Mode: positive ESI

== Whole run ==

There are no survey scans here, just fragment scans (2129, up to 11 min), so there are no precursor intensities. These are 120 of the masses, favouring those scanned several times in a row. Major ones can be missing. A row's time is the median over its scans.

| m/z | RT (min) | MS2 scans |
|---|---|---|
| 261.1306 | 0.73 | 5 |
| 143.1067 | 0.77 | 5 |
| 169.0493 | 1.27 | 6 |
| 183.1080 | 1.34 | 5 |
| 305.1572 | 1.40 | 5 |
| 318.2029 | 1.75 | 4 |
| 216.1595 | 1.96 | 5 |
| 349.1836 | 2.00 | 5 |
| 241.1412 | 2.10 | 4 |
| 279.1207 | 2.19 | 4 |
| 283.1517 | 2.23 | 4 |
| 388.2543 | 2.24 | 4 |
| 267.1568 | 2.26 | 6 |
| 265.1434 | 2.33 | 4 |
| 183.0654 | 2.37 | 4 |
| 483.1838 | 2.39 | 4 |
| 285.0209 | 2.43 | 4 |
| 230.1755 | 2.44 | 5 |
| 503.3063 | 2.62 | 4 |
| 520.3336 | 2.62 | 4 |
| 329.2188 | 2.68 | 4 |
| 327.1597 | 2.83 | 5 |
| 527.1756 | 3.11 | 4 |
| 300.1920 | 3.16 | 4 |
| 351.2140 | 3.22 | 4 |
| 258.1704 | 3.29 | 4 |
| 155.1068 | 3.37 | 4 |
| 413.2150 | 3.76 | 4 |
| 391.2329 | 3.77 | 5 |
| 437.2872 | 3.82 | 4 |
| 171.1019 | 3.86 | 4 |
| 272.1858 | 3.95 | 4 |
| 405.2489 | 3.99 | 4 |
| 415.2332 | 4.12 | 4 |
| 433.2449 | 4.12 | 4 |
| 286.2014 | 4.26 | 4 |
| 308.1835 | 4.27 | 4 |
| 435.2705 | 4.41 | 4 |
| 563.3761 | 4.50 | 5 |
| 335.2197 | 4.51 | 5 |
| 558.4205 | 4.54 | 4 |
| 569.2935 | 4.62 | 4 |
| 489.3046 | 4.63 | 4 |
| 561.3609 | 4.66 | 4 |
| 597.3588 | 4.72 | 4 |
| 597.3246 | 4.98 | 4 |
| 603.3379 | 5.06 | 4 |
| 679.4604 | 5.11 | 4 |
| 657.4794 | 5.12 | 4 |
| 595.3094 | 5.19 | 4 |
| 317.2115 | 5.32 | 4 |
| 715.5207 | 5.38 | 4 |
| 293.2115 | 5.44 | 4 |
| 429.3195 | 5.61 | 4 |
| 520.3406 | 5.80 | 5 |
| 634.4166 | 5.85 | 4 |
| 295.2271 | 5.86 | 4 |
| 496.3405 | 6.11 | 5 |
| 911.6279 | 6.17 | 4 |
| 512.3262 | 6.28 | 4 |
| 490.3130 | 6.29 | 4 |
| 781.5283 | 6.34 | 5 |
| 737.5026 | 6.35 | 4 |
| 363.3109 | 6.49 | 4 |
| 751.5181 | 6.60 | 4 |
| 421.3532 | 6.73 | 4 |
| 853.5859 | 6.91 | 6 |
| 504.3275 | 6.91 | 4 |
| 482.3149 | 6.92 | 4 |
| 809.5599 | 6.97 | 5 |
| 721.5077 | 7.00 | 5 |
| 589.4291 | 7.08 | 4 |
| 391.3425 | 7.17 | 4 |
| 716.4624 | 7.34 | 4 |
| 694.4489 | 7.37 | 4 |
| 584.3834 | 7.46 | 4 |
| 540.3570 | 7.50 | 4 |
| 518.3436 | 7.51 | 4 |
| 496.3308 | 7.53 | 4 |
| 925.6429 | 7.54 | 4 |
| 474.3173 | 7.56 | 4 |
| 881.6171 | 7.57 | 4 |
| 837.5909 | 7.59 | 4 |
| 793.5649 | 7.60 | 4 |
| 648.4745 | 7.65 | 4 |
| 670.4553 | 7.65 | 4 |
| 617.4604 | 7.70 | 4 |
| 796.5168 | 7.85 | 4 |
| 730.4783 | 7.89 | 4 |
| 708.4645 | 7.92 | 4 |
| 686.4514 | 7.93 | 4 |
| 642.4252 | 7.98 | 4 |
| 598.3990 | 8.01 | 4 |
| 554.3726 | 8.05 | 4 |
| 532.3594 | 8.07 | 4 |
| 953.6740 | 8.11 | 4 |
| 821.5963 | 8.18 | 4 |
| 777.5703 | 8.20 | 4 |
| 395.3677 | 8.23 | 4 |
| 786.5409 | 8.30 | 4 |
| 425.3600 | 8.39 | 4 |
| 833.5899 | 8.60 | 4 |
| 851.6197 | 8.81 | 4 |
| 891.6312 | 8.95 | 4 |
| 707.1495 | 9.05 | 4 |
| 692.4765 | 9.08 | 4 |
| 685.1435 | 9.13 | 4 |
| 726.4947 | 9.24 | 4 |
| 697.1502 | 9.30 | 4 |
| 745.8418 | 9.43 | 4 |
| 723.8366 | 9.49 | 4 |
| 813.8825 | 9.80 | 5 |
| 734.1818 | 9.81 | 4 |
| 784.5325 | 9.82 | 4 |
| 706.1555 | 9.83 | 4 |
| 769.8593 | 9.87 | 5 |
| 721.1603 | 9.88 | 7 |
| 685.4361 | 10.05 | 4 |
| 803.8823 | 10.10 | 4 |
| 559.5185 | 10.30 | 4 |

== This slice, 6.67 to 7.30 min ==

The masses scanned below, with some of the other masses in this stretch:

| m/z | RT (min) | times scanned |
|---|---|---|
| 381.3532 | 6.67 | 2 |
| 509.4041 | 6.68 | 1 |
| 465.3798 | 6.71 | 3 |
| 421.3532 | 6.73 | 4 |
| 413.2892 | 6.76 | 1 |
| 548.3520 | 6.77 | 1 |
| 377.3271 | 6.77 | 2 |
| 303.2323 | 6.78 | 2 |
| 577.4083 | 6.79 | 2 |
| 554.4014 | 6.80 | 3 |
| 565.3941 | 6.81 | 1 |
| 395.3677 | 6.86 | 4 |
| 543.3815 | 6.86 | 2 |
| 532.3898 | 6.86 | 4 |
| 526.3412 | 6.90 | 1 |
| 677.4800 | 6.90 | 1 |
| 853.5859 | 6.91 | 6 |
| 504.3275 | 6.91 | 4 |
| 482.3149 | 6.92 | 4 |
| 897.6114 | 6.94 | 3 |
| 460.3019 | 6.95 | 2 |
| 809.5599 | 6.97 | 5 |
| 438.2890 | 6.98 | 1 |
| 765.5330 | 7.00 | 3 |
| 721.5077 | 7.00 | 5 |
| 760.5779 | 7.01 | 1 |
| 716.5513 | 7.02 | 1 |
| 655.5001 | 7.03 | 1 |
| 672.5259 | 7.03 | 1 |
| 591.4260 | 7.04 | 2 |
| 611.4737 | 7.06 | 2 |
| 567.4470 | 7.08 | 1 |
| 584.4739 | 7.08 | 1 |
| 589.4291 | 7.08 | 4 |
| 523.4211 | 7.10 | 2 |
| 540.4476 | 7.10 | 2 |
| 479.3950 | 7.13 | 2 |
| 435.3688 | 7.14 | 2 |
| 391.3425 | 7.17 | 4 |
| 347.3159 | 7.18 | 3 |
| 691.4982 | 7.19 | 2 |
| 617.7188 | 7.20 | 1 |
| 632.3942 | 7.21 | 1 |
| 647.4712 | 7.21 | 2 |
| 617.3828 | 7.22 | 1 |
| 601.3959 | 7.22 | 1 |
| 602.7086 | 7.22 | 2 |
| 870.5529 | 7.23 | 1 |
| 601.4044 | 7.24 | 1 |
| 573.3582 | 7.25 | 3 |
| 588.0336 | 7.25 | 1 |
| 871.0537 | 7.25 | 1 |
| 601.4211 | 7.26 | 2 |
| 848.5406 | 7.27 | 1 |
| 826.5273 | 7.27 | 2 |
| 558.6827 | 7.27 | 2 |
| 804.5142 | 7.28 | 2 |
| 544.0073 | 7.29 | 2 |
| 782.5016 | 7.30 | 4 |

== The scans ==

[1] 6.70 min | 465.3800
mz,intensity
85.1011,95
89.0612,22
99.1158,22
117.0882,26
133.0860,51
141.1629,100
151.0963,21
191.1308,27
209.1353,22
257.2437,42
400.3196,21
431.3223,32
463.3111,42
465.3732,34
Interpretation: Tentative composition C25H53O7+. A better scan would help confirm this.

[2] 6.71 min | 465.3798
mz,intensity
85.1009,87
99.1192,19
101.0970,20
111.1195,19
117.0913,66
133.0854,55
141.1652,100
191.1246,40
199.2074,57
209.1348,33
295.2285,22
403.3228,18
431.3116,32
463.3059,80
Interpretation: Tentative composition C25H53O7+. A better scan would help confirm this.

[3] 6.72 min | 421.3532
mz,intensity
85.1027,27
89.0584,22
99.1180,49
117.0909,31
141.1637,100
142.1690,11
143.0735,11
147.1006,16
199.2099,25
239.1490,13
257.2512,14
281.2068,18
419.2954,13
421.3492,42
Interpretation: Tentative composition C23H49O6+. A better scan would help confirm this.

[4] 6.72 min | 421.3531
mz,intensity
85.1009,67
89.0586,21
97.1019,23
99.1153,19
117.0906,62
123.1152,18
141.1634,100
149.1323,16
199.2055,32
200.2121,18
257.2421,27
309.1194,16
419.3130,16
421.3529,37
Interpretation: Ion C23H49O6+, likely [M+H]+ of C23H48O6; structure open. A better scan would help confirm this. Estimated probability 0.71.
Peak assignments:
  85.1009 = C6H13+
  97.1019 = C7H13+
  117.0906 = C6H13O2+
  141.1634 = C10H21+
  149.1323 = C11H17+
  199.2055 = C13H27O+
  421.3529 = precursor

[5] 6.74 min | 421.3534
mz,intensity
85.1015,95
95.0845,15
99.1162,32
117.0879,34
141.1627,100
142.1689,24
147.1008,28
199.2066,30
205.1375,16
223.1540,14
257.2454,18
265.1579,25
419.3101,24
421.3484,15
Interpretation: Ion C23H49O6+, likely [M+H]+ of C23H48O6; structure open. A better scan would help confirm this. Estimated probability 0.71.
Peak assignments:
  85.1015 = C6H13+
  95.0845 = C7H11+
  99.1162 = C7H15+
  141.1627 = C10H21+
  147.1008 = C7H15O3+
  223.1540 = C10H23O5+
  421.3484 = precursor

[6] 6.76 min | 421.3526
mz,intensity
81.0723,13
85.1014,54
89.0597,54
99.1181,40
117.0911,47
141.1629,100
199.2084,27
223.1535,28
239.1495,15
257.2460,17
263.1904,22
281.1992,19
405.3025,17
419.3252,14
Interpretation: Ion C23H49O6+, likely [M+H]+ of C23H48O6; structure open. A better scan would help confirm this. Estimated probability 0.71.
Peak assignments:
  85.1014 = C6H13+
  117.0911 = C6H13O2+
  141.1629 = C10H21+
  223.1535 = C10H23O5+
  239.1495 = C10H23O6+
  257.2460 = C16H33O2+

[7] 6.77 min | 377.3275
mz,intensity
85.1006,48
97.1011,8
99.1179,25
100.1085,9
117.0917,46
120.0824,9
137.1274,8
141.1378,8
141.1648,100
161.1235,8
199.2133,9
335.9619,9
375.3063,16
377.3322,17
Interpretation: Tentative composition C21H45O5+. A better scan would help confirm this.

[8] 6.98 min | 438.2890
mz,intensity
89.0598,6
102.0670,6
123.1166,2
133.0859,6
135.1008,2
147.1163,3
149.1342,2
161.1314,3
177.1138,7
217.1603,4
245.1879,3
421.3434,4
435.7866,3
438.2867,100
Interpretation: By mass alone: 147.1163 C11H15+, 135.1008 C6H15O3+, 133.0859 C6H13O3+, 123.1166 C9H15+, 89.0598 C4H9O2+. Possible markers: 133.0859 (polyethylene glycol unit), 89.0598 (polyethylene glycol unit).

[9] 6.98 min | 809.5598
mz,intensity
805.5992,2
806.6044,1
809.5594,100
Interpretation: Tentative composition C40H82NaO14+. Another ion of the same compound would help confirm this.

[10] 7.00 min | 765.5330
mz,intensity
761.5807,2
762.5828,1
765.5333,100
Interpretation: Tentative composition C38H78NaO13+. Another ion of the same compound would help confirm this.

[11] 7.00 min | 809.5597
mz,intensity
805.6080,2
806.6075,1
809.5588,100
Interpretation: Tentative composition C40H82NaO14+. Another ion of the same compound would help confirm this.

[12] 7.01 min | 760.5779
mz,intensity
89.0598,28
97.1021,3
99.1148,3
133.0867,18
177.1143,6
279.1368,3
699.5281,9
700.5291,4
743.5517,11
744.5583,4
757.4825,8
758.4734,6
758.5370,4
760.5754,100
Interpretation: Tentative composition C38H82NO13+. Estimated probability 0.75.
Peak assignments:
  89.0598 = C4H9O2+
  133.0867 = C6H13O3+
  177.1143 = C11H15NO+•
  279.1368 = C19H19O2+
  743.5517 = C38H79O13+
  760.5754 = precursor

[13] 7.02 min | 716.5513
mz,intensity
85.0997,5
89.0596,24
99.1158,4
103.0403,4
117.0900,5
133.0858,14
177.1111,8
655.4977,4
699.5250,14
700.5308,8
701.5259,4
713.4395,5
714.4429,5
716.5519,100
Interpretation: Ion C36H78NO12+, likely [M+NH4]+ of C36H74O12; structure open. Estimated probability 0.90. Class: Organooxygen compounds.
Ranked candidates for C36H74O12 [M+NH4]+:
  CCCCCCCCCCCCCCOCCOCCOCCOCCOCCOCCOCCOCCOCCOCCOCCO, p=45%
  something else, p=55%
Peak assignments:
  89.0596 = C4H9O2+
  99.1158 = C7H15+
  117.0900 = C6H13O2+
  133.0858 = C6H13O3+
  177.1111 = C8H17O4+
  655.4977 = C34H71O11+
  699.5250 = C36H75O12+
  716.5519 = precursor

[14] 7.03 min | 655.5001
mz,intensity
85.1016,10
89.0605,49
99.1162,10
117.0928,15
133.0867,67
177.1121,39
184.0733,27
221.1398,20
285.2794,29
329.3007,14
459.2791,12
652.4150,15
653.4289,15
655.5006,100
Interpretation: By mass alone: 99.1162 C7H15+, 85.1016 C6H13+.

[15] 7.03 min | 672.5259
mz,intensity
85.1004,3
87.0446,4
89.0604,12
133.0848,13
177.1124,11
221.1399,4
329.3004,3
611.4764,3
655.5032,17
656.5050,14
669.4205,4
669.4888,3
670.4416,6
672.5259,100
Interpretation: Tentative composition C34H74NO11+. A better scan would help confirm this.

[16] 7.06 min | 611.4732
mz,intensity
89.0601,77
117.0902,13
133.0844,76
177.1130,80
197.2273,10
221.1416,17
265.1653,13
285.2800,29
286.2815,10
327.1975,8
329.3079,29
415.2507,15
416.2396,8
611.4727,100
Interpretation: Tentative composition C32H67O10+. A better scan would help confirm this.

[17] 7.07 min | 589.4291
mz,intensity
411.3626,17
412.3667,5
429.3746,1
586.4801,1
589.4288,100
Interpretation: Tentative composition C30H62NaO9+. Another ion of the same compound would help confirm this.

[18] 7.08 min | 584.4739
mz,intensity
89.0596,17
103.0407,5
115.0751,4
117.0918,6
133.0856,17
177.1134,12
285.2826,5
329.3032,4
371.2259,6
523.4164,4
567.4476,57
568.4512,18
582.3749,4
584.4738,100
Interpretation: Tentative composition C30H66NO9+. A better scan would help confirm this. Estimated probability 0.73.
Ranked candidates for C30H62O9 [M+NH4]+:
  CCCCCCCCCCCCCCOCCOCCOCCOCCOCCOCCOCCOCCO, p=30%
  something else, p=70%
Peak assignments:
  89.0596 = C4H9O2+
  115.0751 = C6H11O2+
  133.0856 = C6H13O3+
  371.2259 = C16H35O9+
  567.4476 = C30H63O9+
  584.4738 = precursor

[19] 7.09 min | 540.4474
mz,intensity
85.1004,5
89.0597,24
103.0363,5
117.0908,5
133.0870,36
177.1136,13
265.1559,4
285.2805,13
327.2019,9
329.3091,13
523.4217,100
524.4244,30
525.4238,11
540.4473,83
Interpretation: Tentative composition C28H62NO8+. A better scan would help confirm this. Estimated probability 0.73.
Ranked candidates for C28H58O8 [M+NH4]+:
  CCCCCCCCCCCCCCOCCOCCOCCOCCOCCOCCOCCO, p=24%
  something else, p=76%
Peak assignments:
  85.1004 = C6H13+
  117.0908 = C6H13O2+
  327.2019 = C14H31O8+
  523.4217 = C28H59O8+
  540.4473 = precursor

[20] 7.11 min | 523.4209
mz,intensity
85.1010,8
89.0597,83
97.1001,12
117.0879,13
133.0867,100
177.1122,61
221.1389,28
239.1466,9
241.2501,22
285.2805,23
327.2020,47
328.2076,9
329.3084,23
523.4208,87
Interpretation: Ion C28H59O8+, likely [M+H]+ of C28H58O8; structure open. A better scan would help confirm this. Estimated probability 0.78.
Ranked candidates for C28H58O8 [M+H]+:
  CCCCCCCCCCCCCCOCCOCCOCCOCCOCCOCCOCCO, p=35%
  CCCCCCCCOCCOCCOCCOCCOCCOCCOCCOCCCCCC, p=3%
  something else, p=62%
Peak assignments:
  85.1010 = C6H13+
  97.1001 = C7H13+
  327.2020 = C14H31O8+
  523.4208 = precursor

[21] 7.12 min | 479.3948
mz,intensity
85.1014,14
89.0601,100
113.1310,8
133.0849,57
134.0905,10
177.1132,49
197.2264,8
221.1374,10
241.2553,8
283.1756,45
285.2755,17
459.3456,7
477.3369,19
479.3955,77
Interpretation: Ion C26H55O7+, likely [M+H]+ of C26H54O7; structure open. A better scan would help confirm this. Estimated probability 0.75.
Ranked candidates for C26H54O7 [M+H]+:
  3,6,9,12,15,18-Hexaoxadotriacontan-1-ol, CCCCCCCCCCCCCCOCCOCCOCCOCCOCCOCCO, p=18%
  CCCCCCCCCCOCCOCCOCCOCCOCCOCCCCCCO, p=3%
  something else, p=79%
Peak assignments:
  85.1014 = C6H13+
  197.2264 = C14H29+
  283.1756 = C12H27O7+
  479.3955 = precursor

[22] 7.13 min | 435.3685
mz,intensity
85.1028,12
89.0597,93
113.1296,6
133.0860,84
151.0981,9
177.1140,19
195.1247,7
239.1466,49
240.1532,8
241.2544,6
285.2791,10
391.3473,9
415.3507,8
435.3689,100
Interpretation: Ion C24H51O6+, likely [M+H]+ of C24H50O6; structure open. A better scan would help confirm this. Estimated probability 0.78.
Ranked candidates for C24H50O6 [M+H]+:
  CCCCCCCCCCCCCCOCCOCCOCCOCCOCCO, p=34%
  CCCCCCCCOCCOCCOCCOCCOCCOCCCCCC, p=17%
  CCCCCCCCCCOCCOCCOCCOCCOCCOCCCC, p=5%
  CCCCCCCOCCOCCOCCOCCOCCOCCCCCCC, p=4%
  something else, p=40%
Peak assignments:
  285.2791 = C18H37O2+
  435.3689 = precursor

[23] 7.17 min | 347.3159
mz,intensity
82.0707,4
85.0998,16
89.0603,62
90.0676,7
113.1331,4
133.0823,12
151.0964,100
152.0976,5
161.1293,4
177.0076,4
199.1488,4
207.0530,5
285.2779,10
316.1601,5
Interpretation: Ion C20H43O4+, likely [M+H]+ of C20H42O4; structure open. A better scan would help confirm this. Estimated probability 0.85.
Ranked candidates for C20H42O4 [M+H]+:
  2-[2-(2-tetradecoxyethoxy)ethoxy]ethanol, CCCCCCCCCCCCCCOCCOCCOCCO, p=34%
  2-[2-(2-tetradecan-5-yloxyethoxy)ethoxy]ethanol, CCCCCCCCCC(CCCC)OCCOCCOCCO, p=3%
  something else, p=63%
Peak assignments:
  151.0964 = C6H15O4+
  285.2779 = C18H37O2+

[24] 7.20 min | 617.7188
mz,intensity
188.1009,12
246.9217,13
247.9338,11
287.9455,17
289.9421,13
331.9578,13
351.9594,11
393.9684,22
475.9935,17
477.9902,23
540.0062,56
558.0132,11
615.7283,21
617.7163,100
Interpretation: Reads as inorganic or metal-containing ion. Estimated probability 0.80.

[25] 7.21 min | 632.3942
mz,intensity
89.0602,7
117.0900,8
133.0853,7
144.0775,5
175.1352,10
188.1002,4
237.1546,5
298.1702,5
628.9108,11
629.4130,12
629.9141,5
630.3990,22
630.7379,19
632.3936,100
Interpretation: By mass alone: 89.0602 C4H9O2+. Possible markers: 89.0602 (polyethylene glycol unit).

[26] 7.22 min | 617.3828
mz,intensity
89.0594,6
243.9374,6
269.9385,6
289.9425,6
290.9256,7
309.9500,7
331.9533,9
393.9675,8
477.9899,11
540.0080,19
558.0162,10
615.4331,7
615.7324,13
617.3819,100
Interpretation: By mass alone: 89.0594 C4H9O2+. Possible markers: 89.0594 (polyethylene glycol unit).

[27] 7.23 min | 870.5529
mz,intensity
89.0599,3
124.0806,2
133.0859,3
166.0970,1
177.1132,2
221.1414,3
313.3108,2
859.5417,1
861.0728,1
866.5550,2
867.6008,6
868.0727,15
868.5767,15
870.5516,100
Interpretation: By mass alone: 166.0970 C8H12N3O+, 133.0859 C6H13O3+, 89.0599 C4H9O2+. Possible markers: 133.0859 (polyethylene glycol unit), 89.0599 (polyethylene glycol unit).

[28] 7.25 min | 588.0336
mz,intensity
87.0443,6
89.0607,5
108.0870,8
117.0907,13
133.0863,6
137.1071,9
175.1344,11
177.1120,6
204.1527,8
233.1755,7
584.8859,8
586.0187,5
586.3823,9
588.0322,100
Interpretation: By mass alone: 137.1071 C8H13N2+, 133.0863 C6H13O3+, 117.0907 C6H13O2+, 87.0443 C4H7O2+. Possible markers: 133.0863 (polyethylene glycol unit).

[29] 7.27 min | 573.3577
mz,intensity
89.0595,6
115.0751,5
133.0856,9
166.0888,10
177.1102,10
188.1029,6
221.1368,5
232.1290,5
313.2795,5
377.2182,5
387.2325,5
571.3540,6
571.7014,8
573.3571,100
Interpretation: By mass alone: 133.0856 C6H13O3+, 115.0751 C6H11O2+, 89.0595 C4H9O2+. Possible markers: 133.0856 (polyethylene glycol unit), 89.0595 (polyethylene glycol unit).

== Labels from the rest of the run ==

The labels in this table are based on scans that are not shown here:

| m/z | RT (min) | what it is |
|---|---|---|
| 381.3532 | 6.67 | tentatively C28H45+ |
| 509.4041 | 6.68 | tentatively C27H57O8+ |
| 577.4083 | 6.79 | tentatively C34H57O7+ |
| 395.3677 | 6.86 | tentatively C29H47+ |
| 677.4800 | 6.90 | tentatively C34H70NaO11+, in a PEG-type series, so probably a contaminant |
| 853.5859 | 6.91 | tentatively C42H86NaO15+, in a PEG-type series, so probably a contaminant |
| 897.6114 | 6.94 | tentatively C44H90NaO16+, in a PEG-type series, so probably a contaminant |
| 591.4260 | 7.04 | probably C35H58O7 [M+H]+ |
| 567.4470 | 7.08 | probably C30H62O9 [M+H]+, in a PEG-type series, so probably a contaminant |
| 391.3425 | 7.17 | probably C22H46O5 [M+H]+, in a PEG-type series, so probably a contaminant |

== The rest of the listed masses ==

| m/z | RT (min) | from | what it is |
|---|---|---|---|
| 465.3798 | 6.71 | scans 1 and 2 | tentatively C25H53O7+ |
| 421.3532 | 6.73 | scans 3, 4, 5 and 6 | probably C23H48O6 [M+H]+ |
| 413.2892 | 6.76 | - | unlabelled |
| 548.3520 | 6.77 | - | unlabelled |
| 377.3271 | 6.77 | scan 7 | tentatively C21H45O5+ |
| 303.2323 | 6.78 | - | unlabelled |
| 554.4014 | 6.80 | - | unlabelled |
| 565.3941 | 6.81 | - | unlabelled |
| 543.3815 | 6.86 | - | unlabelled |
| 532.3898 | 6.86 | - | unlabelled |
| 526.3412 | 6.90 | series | likely a PEG-type polymer or detergent, in a series with steps of C2H4O |
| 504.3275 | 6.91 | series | likely a PEG-type polymer or detergent, in a series with steps of C2H4O |
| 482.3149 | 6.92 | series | likely a PEG-type polymer or detergent, in a series with steps of C2H4O |
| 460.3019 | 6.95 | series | likely a PEG-type polymer or detergent, in a series with steps of C2H4O |
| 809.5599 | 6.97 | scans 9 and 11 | tentatively C40H82NaO14+, in a PEG-type series, so probably a contaminant |
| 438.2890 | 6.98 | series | likely a PEG-type polymer or detergent, in a series with steps of C2H4O |
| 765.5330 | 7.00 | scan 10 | tentatively C38H78NaO13+, in a PEG-type series, so probably a contaminant |
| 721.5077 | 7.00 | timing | probably [M+Na]+ of the molecule that gives 716.5513 (C36H74O12) |
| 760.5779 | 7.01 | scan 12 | tentatively C38H82NO13+ |
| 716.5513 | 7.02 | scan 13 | probably C36H74O12 [M+NH4]+ |
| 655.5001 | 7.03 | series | likely a PEG-type polymer or detergent, in a series with steps of C2H4O |
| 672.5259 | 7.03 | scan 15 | tentatively C34H74NO11+ |
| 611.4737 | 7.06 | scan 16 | tentatively C32H67O10+, in a PEG-type series, so probably a contaminant |
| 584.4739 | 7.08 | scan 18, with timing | probably [M+NH4]+ of the molecule that gives 567.4470 (C30H62O9), in a PEG-type series, so probably a contaminant |
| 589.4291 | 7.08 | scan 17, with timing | probably [M+Na]+ of the molecule that gives 567.4470 (C30H62O9), in a PEG-type series, so probably a contaminant |
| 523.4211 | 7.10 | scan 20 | probably C28H58O8 [M+H]+, in a PEG-type series, so probably a contaminant |
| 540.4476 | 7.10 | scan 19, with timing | probably [M+NH4]+ of the molecule that gives 523.4211 (C28H58O8), in a PEG-type series, so probably a contaminant |
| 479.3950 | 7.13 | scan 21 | probably C26H54O7 [M+H]+, in a PEG-type series, so probably a contaminant |
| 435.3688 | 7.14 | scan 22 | probably C24H50O6 [M+H]+, in a PEG-type series, so probably a contaminant |
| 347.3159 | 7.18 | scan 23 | probably C20H42O4 [M+H]+, in a PEG-type series, so probably a contaminant |
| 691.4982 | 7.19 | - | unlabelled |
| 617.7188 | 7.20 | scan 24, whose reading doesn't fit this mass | unlabelled |
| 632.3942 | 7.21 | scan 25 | unlabelled |
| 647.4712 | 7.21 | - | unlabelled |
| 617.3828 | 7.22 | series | likely a PEG-type polymer or detergent, in a series with steps of C2H4O |
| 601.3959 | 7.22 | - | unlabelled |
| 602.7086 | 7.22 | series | likely a PEG-type polymer or detergent, in a series with steps of C2H4O |
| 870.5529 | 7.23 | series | likely a PEG-type polymer or detergent, in a series with steps of C2H4O |
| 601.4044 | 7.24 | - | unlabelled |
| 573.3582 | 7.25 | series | likely a PEG-type polymer or detergent, in a series with steps of C2H4O |
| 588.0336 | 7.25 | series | likely a PEG-type polymer or detergent, in a series with steps of C2H4O |
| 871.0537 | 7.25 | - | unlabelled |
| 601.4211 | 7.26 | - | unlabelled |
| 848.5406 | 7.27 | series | likely a PEG-type polymer or detergent, in a series with steps of C2H4O |
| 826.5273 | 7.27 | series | likely a PEG-type polymer or detergent, in a series with steps of C2H4O |
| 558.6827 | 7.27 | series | likely a PEG-type polymer or detergent, in a series with steps of C2H4O |
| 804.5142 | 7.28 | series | likely a PEG-type polymer or detergent, in a series with steps of C2H4O |
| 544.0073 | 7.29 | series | likely a PEG-type polymer or detergent, in a series with steps of C2H4O |
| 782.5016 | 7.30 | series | likely a PEG-type polymer or detergent, in a series with steps of C2H4O |

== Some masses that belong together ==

- At 7.02 min, 2 masses probably come from one molecule, C36H74O12: 716.5513 [M+NH4]+ and 721.5077 [M+Na]+.
- At 7.08 min, 3 masses probably come from one molecule, C30H62O9, in a PEG-type series, so probably a contaminant: 567.4470 [M+H]+, 589.4291 [M+Na]+ and 584.4739 [M+NH4]+.
- At 7.10 min, 2 masses probably come from one molecule, C28H58O8, in a PEG-type series, so probably a contaminant: 523.4211 [M+H]+ and 540.4476 [M+NH4]+.